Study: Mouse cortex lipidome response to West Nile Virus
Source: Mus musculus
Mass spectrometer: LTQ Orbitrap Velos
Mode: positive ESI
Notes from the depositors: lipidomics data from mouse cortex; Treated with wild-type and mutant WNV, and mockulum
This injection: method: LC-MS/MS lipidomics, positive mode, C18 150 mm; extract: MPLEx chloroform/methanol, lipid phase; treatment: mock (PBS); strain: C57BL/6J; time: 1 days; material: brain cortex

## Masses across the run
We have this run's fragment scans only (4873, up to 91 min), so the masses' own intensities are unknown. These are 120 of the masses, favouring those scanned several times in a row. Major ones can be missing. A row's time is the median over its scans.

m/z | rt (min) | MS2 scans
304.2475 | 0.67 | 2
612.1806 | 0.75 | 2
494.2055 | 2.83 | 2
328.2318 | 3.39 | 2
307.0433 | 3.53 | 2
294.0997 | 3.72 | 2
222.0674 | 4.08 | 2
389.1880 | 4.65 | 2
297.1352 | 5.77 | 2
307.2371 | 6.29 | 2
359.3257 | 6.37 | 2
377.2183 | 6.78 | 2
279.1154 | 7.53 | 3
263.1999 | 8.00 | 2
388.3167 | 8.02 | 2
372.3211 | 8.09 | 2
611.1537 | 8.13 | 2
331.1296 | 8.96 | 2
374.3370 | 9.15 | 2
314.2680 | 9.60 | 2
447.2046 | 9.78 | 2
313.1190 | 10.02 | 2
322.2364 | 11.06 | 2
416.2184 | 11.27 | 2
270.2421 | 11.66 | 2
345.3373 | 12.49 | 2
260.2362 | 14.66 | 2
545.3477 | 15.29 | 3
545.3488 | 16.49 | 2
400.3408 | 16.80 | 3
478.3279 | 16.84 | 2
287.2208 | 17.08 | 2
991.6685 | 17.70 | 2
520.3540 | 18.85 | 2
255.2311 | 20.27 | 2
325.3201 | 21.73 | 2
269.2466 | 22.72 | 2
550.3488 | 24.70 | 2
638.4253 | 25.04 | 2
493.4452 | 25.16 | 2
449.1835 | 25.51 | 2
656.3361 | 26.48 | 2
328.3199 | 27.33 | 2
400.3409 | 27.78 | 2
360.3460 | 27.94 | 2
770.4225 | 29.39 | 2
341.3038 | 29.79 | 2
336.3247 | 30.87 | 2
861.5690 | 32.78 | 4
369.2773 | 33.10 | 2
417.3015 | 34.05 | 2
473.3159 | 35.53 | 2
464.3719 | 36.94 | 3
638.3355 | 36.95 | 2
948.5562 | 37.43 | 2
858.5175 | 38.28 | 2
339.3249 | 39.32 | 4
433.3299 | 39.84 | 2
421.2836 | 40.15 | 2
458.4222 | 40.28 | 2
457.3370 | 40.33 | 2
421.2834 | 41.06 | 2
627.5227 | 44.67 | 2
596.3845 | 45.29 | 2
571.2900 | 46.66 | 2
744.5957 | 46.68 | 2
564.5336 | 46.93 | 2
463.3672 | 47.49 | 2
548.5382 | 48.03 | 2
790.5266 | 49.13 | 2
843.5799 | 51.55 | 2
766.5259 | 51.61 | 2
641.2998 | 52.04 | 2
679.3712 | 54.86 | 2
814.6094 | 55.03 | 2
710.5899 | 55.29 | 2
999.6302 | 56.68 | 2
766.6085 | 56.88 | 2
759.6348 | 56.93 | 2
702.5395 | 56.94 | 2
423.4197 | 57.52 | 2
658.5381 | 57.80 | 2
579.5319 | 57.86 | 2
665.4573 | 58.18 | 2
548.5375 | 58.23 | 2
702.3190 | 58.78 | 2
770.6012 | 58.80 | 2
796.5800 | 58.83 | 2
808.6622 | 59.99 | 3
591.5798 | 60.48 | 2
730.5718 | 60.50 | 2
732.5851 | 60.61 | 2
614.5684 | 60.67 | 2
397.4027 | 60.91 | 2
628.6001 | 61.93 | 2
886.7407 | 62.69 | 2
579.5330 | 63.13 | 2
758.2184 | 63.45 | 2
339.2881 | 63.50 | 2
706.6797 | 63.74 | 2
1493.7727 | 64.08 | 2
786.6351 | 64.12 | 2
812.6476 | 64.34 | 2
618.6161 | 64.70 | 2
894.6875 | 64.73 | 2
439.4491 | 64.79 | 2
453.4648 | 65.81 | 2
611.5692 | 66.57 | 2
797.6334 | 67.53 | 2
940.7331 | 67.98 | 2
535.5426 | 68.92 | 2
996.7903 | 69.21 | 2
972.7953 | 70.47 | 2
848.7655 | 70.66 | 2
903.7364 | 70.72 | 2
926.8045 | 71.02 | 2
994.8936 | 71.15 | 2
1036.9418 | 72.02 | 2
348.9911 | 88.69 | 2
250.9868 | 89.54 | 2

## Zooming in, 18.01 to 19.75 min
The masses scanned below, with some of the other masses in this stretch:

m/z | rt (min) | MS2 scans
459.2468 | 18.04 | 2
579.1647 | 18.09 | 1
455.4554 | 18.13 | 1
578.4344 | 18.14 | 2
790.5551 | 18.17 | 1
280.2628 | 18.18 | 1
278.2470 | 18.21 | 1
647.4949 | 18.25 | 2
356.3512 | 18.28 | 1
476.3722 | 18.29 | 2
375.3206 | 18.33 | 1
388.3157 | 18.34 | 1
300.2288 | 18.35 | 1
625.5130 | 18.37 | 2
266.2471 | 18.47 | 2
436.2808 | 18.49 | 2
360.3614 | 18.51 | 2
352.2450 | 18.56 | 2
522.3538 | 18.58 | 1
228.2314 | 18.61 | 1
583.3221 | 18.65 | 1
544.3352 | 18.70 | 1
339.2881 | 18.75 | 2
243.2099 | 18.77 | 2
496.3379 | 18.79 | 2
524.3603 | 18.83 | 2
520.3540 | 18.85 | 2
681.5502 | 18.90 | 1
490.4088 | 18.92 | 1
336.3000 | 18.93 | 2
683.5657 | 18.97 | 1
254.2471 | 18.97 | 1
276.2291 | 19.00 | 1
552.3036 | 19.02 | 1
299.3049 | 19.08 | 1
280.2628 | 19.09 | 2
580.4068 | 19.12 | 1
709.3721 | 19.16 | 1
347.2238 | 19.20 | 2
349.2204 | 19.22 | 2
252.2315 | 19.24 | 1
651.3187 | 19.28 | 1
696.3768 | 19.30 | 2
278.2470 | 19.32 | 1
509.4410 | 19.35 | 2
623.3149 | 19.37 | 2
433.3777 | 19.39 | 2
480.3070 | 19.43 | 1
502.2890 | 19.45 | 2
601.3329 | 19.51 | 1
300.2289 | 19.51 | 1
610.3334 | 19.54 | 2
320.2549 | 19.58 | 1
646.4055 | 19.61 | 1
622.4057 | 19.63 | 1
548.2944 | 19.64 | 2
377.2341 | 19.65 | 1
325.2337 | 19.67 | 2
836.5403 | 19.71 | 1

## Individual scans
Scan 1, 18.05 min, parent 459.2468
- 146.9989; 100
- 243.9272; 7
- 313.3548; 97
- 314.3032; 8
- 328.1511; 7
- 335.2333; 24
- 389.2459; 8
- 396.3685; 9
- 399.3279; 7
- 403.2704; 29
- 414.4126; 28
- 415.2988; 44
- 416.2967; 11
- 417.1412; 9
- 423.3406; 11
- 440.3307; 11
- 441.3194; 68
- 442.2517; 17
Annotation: Tentative composition C21H41NaO7P+. A better scan would help confirm this.

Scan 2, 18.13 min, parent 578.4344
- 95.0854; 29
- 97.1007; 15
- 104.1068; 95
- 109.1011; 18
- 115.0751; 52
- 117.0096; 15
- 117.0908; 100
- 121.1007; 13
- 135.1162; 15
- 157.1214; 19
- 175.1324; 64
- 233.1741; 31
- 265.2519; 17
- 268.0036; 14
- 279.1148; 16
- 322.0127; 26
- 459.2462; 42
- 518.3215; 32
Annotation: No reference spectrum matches. No confident formula. Small ions: 135.1162 C10H15+, 121.1007 C9H13+, 117.0908 C6H13O2+, 109.1011 C8H13+, 104.1068 C5H14NO+, 97.1007 C7H13+, 95.0854 C7H11+.

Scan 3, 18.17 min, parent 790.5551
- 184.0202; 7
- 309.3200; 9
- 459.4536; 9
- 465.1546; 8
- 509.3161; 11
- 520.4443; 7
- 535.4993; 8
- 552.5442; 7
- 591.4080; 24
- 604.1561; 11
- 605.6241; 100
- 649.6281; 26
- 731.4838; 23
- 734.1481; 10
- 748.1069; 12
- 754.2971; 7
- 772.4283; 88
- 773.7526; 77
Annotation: Tentative composition C42H81NO10P+. A better scan would help confirm this. Some main peaks are unassigned, so the spectrum may be mixed.

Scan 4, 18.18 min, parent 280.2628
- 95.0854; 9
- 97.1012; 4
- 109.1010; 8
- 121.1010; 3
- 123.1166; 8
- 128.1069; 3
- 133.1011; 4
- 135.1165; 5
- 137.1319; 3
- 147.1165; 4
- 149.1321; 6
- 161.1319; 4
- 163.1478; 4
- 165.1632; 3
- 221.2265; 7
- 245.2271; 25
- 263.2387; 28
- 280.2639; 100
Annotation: The ion is C18H34NO+.
Fragment ions:
- 95.0854 C7H11+
- 97.1012 C7H13+
- 109.1010 C8H13+
- 121.1010 C9H13+
- 123.1166 C9H15+
- 128.1069 C7H14NO+
- 133.1011 C10H13+
- 135.1165 C10H15+
- 137.1319 C10H17+
- 147.1165 C11H15+
- 149.1321 C11H17+
- 163.1478 C12H19+
- 165.1632 C12H21+
- 221.2265 C16H29+ (loss of C2H5NO)
- 245.2271 C18H29+ (loss of H2O + NH3)
- 280.2639 precursor

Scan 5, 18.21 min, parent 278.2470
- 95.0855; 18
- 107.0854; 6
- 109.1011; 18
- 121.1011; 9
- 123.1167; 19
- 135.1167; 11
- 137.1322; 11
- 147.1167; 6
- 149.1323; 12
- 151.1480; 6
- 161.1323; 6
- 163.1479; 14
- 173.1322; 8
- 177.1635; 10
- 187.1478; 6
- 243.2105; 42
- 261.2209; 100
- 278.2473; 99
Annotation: The ion is C18H32NO+.
Fragment ions:
- 95.0855 C7H11+
- 107.0854 C8H11+
- 109.1011 C8H13+
- 121.1011 C9H13+
- 123.1167 C9H15+
- 135.1167 C10H15+
- 137.1322 C10H17+
- 147.1167 C11H15+
- 149.1323 C11H17+
- 151.1480 C11H19+
- 161.1323 C12H17+
- 163.1479 C12H19+
- 177.1635 C13H21+
- 243.2105 C18H27+ (loss of H2O + NH3)
- 261.2209 C18H29O+ (loss of NH3)
- 278.2473 precursor

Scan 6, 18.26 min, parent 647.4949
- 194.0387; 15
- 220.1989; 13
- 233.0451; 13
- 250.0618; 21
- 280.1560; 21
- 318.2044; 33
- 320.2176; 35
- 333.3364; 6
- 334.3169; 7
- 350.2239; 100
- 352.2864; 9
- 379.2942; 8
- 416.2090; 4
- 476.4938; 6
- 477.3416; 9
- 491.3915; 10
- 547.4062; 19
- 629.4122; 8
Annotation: Ion C36H68N2NaO6+, likely [M+Na]+ of C36H68N2O6; structure open. A better scan would help confirm this.
Fragment ions:
- 318.2044 C17H29NNaO3+
- 350.2239 C24H30O2+•
- 547.4062 C30H56N2NaO5+

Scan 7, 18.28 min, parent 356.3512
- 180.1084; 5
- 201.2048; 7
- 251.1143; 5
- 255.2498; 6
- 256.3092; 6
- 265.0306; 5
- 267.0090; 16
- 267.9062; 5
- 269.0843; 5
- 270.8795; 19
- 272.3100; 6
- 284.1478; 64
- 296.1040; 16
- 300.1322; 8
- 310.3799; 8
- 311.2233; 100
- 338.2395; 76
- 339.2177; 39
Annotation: Tentative composition C22H46NO2+. Some main peaks are unassigned, so the spectrum may be mixed.

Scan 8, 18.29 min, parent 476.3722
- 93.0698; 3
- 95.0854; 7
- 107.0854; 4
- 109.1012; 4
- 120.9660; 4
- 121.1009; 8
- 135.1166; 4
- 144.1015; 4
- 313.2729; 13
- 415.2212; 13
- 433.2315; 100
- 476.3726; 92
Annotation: Tentative composition C29H50NO4+. Some main peaks are unassigned, so the spectrum may be mixed.

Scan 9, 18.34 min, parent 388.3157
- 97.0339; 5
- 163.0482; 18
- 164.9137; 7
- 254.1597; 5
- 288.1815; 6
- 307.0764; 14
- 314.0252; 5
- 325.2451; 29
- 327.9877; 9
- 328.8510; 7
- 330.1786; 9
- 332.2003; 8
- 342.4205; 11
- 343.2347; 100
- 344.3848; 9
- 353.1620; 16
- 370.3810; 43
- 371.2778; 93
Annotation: Tentative composition C20H42N3O4+. A better scan would help confirm this. Some main peaks are unassigned, so the spectrum may be mixed.

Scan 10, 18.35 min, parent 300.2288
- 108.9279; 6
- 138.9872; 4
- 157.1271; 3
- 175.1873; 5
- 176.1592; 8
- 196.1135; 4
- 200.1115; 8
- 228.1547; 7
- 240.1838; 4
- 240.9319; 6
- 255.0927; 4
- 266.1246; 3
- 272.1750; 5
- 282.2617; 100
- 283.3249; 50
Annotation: The ion is C18H31NNaO+. Another ion of the same compound would help confirm this. Some main peaks are unassigned, so the spectrum may be mixed.

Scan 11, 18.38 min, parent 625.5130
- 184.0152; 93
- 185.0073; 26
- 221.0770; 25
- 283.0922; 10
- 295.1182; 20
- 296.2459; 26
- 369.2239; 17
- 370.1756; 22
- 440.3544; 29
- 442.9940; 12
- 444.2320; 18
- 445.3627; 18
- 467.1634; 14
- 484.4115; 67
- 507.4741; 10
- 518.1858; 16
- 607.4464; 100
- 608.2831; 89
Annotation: Tentative composition C36H69N2O6+. Another ion of the same compound would help confirm this.

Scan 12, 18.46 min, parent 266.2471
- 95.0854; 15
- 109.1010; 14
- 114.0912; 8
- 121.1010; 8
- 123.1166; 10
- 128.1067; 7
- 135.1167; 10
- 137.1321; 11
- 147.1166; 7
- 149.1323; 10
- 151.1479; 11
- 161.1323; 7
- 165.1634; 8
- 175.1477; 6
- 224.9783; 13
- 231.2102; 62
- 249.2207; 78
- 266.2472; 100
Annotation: The ion is C17H32NO+.
Fragment ions:
- 95.0854 C7H11+
- 109.1010 C8H13+
- 114.0912 C6H12NO+
- 121.1010 C9H13+
- 123.1166 C9H15+
- 128.1067 C7H14NO+
- 135.1167 C10H15+
- 137.1321 C10H17+
- 149.1323 C11H17+
- 151.1479 C11H19+
- 165.1634 C12H21+
- 231.2102 C17H27+ (loss of H2O + NH3)
- 249.2207 C17H29O+ (loss of NH3)
- 266.2472 precursor

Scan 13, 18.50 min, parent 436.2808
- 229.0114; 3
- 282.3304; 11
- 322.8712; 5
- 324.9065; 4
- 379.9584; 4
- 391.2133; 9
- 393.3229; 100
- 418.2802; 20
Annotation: The ion is C21H43NO6P+. A better scan would help confirm this. Some main peaks are unassigned, so the spectrum may be mixed.

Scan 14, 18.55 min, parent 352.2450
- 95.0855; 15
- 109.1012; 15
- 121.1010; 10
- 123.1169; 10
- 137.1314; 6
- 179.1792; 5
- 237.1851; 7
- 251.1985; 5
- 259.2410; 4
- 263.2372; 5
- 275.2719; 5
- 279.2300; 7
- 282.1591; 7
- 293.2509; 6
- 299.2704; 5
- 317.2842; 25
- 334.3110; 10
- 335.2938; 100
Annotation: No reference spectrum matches. No confident formula. Small ions: 123.1169 C9H15+, 121.1010 C9H13+, 109.1012 C8H13+, 95.0855 C7H11+.

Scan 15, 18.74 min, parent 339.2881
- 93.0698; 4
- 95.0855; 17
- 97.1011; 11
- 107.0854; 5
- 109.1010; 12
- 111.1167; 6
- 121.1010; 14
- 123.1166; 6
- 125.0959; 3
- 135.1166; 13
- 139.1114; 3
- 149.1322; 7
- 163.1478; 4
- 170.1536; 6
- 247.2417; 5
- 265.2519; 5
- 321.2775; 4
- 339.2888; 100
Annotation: Ion C21H39O3+, likely [M+H-H2O]+ of C21H40O4; structure open.
Fragment ions:
- 93.0698 C7H9+
- 95.0855 C7H11+
- 97.1011 C7H13+
- 107.0854 C8H11+
- 109.1010 C8H13+
- 111.1167 C8H15+
- 121.1010 C9H13+
- 123.1166 C9H15+
- 125.0959 C8H13O+
- 135.1166 C10H15+
- 139.1114 C9H15O+
- 149.1322 C11H17+
- 163.1478 C12H19+
- 247.2417 C18H31+ (loss of C3H8O3)
- 265.2519 C18H33O+ (loss of C3H6O2)
- 321.2775 C21H37O2+ (loss of H2O)
- 339.2888 precursor

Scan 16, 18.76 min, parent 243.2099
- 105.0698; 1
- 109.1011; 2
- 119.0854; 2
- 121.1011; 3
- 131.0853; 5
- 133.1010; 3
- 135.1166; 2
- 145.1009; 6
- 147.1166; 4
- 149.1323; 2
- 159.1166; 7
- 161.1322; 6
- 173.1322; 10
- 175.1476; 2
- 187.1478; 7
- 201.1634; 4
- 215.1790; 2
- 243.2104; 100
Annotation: The ion is C18H27+.
Structure candidates, most likely first:
- CC(=CCO)C1=CC2=C(CCCC1)CCCC2(C)C as [M+H-H2O]+ 0.06
- CC1=CCC2(O)C(C)(C)C3CC1C2(C)CC3=C(C)C as [M+H-H2O]+ 0.04
- C=C1C=C2CCC3CCCC2(C3C)C2C1C2(C)C as [M+H]+ 0.03
- not listed 0.87
Fragment ions:
- 105.0698 C8H9+
- 109.1011 C8H13+
- 119.0854 C9H11+
- 121.1011 C9H13+
- 131.0853 C10H11+
- 133.1010 C10H13+
- 135.1166 C10H15+
- 145.1009 C11H13+ (loss of C7H14)
- 147.1166 C11H15+ (loss of C7H12)
- 149.1323 C11H17+ (loss of C7H10)
- 159.1166 C12H15+ (loss of C6H12)
- 161.1322 C12H17+ (loss of C6H10)
- 173.1322 C13H17+ (loss of C5H10)
- 175.1476 C13H19+ (loss of C5H8)
- 187.1478 C14H19+ (loss of C4H8)
- 201.1634 C15H21+ (loss of C3H6)
- 215.1790 C16H23+ (loss of C2H4)
- 243.2104 precursor

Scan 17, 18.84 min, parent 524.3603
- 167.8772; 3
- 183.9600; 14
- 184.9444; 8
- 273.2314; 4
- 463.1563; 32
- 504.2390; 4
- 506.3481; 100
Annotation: Tentative composition C26H53NO7P+. The selected precursor is its M+2 isotope peak.

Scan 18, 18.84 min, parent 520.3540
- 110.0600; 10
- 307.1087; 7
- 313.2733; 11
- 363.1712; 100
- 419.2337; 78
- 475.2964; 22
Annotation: [M+NH4]+ of C30H47O4P; best candidate, uncertain: bis(2,4-ditert-butylphenyl) ethyl phosphate, CCOP(=O)(Oc1ccc(C(C)(C)C)cc1C(C)(C)C)Oc1ccc(C(C)(C)C)cc1C(C)(C)C.
Structure candidates for C30H47O4P [M+NH4]+, most likely first:
- bis(2,4-ditert-butylphenyl) ethyl phosphate, CCOP(=O)(Oc1ccc(C(C)(C)C)cc1C(C)(C)C)Oc1ccc(C(C)(C)C)cc1C(C)(C)C 0.62
- not listed 0.38
Fragment ions:
- 307.1087 C16H20O4P+
- 363.1712 C20H28O4P+
- 419.2337 C24H36O4P+
- 475.2964 C28H44O4P+ (loss of C2H7N)

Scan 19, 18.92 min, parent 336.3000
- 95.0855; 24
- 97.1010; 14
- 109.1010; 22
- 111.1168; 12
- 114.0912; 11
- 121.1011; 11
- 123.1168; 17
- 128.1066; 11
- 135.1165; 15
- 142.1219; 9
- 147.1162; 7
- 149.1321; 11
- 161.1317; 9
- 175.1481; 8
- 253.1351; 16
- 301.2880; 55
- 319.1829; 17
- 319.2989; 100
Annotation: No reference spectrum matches. No confident formula. Small ions: 161.1317 C12H17+, 149.1321 C11H17+, 147.1162 C11H15+, 135.1165 C10H15+, 123.1168 C9H15+, 121.1011 C9H13+, 114.0912 C6H12NO+, 111.1168 C8H15+, 109.1010 C8H13+, 97.1010 C7H13+, 95.0855 C7H11+.

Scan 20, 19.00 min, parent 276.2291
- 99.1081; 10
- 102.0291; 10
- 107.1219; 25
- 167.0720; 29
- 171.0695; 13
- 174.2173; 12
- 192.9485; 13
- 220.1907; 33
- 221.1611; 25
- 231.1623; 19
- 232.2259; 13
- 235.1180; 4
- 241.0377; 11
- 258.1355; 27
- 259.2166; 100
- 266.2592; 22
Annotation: The ion is C16H31NNaO+. Another ion of the same compound would help confirm this. Some main peaks are unassigned, so the spectrum may be mixed.

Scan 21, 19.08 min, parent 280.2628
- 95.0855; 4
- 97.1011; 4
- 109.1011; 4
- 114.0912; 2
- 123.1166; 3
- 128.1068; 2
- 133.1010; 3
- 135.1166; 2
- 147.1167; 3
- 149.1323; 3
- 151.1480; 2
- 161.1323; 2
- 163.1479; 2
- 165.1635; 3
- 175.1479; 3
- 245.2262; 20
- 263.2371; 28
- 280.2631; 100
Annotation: The ion is C18H34NO+.
Fragment ions:
- 95.0855 C7H11+
- 97.1011 C7H13+
- 109.1011 C8H13+
- 114.0912 C6H12NO+
- 123.1166 C9H15+
- 128.1068 C7H14NO+
- 133.1010 C10H13+
- 135.1166 C10H15+
- 147.1167 C11H15+
- 149.1323 C11H17+
- 151.1480 C11H19+
- 163.1479 C12H19+
- 165.1635 C12H21+
- 245.2262 C18H29+ (loss of H2O + NH3)
- 263.2371 C18H31O+ (loss of NH3)
- 280.2631 precursor

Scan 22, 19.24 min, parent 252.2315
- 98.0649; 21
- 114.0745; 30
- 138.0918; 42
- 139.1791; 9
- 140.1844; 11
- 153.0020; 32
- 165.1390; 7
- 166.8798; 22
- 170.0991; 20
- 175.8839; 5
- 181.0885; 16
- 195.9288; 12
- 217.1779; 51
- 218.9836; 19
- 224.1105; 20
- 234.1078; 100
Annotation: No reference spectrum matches. No confident formula. Small ions: 138.0918 C8H12NO+.

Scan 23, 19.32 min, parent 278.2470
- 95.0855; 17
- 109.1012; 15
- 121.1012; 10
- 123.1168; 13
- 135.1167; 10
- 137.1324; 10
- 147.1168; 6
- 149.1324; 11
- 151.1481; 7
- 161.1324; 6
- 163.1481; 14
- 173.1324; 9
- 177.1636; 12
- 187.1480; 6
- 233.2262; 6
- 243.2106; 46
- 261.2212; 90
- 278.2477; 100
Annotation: The ion is C18H32NO+.
Fragment ions:
- 95.0855 C7H11+
- 109.1012 C8H13+
- 121.1012 C9H13+
- 123.1168 C9H15+
- 135.1167 C10H15+
- 137.1324 C10H17+
- 147.1168 C11H15+
- 149.1324 C11H17+
- 151.1481 C11H19+
- 161.1324 C12H17+
- 163.1481 C12H19+
- 177.1636 C13H21+
- 233.2262 C17H29+ (loss of CH3NO)
- 243.2106 C18H27+ (loss of H2O + NH3)
- 261.2212 C18H29O+ (loss of NH3)
- 278.2477 precursor

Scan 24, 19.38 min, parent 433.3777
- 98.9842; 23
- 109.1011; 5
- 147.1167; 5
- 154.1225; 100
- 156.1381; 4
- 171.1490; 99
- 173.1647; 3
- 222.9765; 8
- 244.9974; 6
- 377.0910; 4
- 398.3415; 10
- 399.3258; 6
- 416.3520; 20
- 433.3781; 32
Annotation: Tentative composition C27H49N2O2+.
Fragment ions:
- 109.1011 C8H13+
- 147.1167 C11H15+
- 154.1225 C9H16NO+
- 156.1381 C9H18NO+
- 171.1490 C9H19N2O+
- 398.3415 C27H44NO+ (loss of H2O + NH3)
- 416.3520 C27H46NO2+ (loss of NH3)
- 433.3781 precursor

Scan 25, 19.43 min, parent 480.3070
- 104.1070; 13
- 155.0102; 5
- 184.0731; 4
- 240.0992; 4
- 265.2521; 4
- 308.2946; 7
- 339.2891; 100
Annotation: lysophosphatidylethanolamine; LPE 18:1; C23H46NO7P; [M+H]+. The chain is known only by its carbons and double bonds.
Fragment ions:
- 155.0102 C3H8O5P+
- 240.0992 C8H19NO5P+
- 308.2946 C20H38NO+
- 339.2891 C21H39O3+

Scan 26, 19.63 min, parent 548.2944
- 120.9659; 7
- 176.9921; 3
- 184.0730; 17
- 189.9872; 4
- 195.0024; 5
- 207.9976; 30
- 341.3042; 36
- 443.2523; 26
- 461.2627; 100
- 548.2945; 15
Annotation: [M+Na]+ of LPS 18:0, C24H48NO9P.
Fragment ions:
- 195.0024 C3H9NaO6P+
- 207.9976 C3H8NNaO6P+
- 341.3042 C21H41O3+
- 443.2523 C21H41NaO6P+
- 461.2627 C21H43NaO7P+ (loss of C3H5NO2)
- 548.2945 precursor

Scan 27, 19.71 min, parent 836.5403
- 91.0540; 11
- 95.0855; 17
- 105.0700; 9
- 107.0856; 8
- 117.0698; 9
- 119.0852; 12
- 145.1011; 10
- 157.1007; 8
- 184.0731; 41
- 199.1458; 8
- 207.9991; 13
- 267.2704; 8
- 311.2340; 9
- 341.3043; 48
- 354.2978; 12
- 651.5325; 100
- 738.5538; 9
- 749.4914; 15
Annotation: Level 3: PS 40:6 | C46H78NO10P | [M+H]+.
Fragment ions:
- 91.0540 C7H7+
- 95.0855 C7H11+
- 105.0700 C8H9+
- 107.0856 C8H11+
- 117.0698 C9H9+
- 119.0852 C9H11+
- 145.1011 C11H13+
- 157.1007 C12H13+
- 311.2340 C15H36O4P+
- 341.3043 C21H41O3+

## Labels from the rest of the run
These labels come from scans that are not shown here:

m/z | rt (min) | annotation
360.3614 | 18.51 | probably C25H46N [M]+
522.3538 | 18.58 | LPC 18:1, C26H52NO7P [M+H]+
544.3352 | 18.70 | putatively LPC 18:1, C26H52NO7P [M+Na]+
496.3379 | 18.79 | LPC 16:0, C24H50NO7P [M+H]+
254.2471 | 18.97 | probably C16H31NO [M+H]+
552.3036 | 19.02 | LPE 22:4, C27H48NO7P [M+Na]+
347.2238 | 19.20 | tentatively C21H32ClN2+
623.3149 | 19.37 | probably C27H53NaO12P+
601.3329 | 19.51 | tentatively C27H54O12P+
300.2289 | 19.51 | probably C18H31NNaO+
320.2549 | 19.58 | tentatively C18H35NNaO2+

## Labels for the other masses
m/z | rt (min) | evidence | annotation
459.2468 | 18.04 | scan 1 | tentatively C21H41NaO7P+
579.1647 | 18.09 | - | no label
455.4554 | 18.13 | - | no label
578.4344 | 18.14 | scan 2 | no label
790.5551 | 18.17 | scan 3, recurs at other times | tentatively C42H81NO10P+ (the spectrum may be mixed) (perhaps background, or a peak's tail)
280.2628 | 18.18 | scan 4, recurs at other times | C18H34NO+ (perhaps background, or a peak's tail)
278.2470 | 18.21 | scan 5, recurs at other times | C18H32NO+ (perhaps background, or a peak's tail)
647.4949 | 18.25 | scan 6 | probably C36H68N2O6 [M+Na]+
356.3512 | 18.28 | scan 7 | tentatively C22H46NO2+ (the spectrum may be mixed)
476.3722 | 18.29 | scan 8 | tentatively C29H50NO4+ (the spectrum may be mixed)
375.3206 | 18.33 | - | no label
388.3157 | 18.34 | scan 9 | tentatively C20H42N3O4+ (the spectrum may be mixed)
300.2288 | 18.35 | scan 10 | probably C18H31NNaO+ (the spectrum may be mixed)
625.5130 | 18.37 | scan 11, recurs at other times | tentatively C36H69N2O6+ (perhaps background, or a peak's tail)
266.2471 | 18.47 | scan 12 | C17H32NO+
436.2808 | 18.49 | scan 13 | probably C21H43NO6P+ (the spectrum may be mixed)
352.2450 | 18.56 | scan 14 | no label
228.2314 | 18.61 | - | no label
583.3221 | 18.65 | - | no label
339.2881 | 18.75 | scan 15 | probably C21H40O4 [M+H-H2O]+
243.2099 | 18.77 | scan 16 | C18H27+
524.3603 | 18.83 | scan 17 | perhaps an isotope peak of C26H53NO7P+
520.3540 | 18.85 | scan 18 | tentatively bis(2,4-ditert-butylphenyl) ethyl phosphate, C30H47O4P [M+NH4]+, usually a lab contaminant
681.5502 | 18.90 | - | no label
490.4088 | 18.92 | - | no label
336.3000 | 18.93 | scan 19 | no label
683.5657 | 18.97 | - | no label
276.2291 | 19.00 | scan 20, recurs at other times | probably C16H31NNaO+ (the spectrum may be mixed) (perhaps background, or a peak's tail)
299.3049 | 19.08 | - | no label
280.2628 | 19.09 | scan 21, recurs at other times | C18H34NO+ (perhaps background, or a peak's tail)
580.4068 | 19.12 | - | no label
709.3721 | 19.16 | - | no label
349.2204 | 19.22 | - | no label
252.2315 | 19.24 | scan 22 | no label
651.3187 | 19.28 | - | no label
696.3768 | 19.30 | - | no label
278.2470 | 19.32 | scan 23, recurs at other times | C18H32NO+ (perhaps background, or a peak's tail)
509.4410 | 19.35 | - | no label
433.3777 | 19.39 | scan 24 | tentatively C27H49N2O2+
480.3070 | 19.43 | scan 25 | LPE 18:1, C23H46NO7P [M+H]+
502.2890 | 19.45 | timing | probably [M+Na]+ of the molecule that gives 480.3070 (LPE 18:1)
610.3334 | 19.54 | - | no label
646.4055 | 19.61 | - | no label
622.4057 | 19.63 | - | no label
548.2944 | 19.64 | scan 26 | LPS 18:0, C24H48NO9P [M+Na]+
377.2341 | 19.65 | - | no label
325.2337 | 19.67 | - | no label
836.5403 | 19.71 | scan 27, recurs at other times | PS 40:6, C46H78NO10P [M+H]+ (perhaps background, or a peak's tail)

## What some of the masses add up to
- At 19.43 min, 2 masses probably come from one molecule, LPE 18:1 (C23H46NO7P): 480.3070 [M+H]+ and 502.2890 [M+Na]+.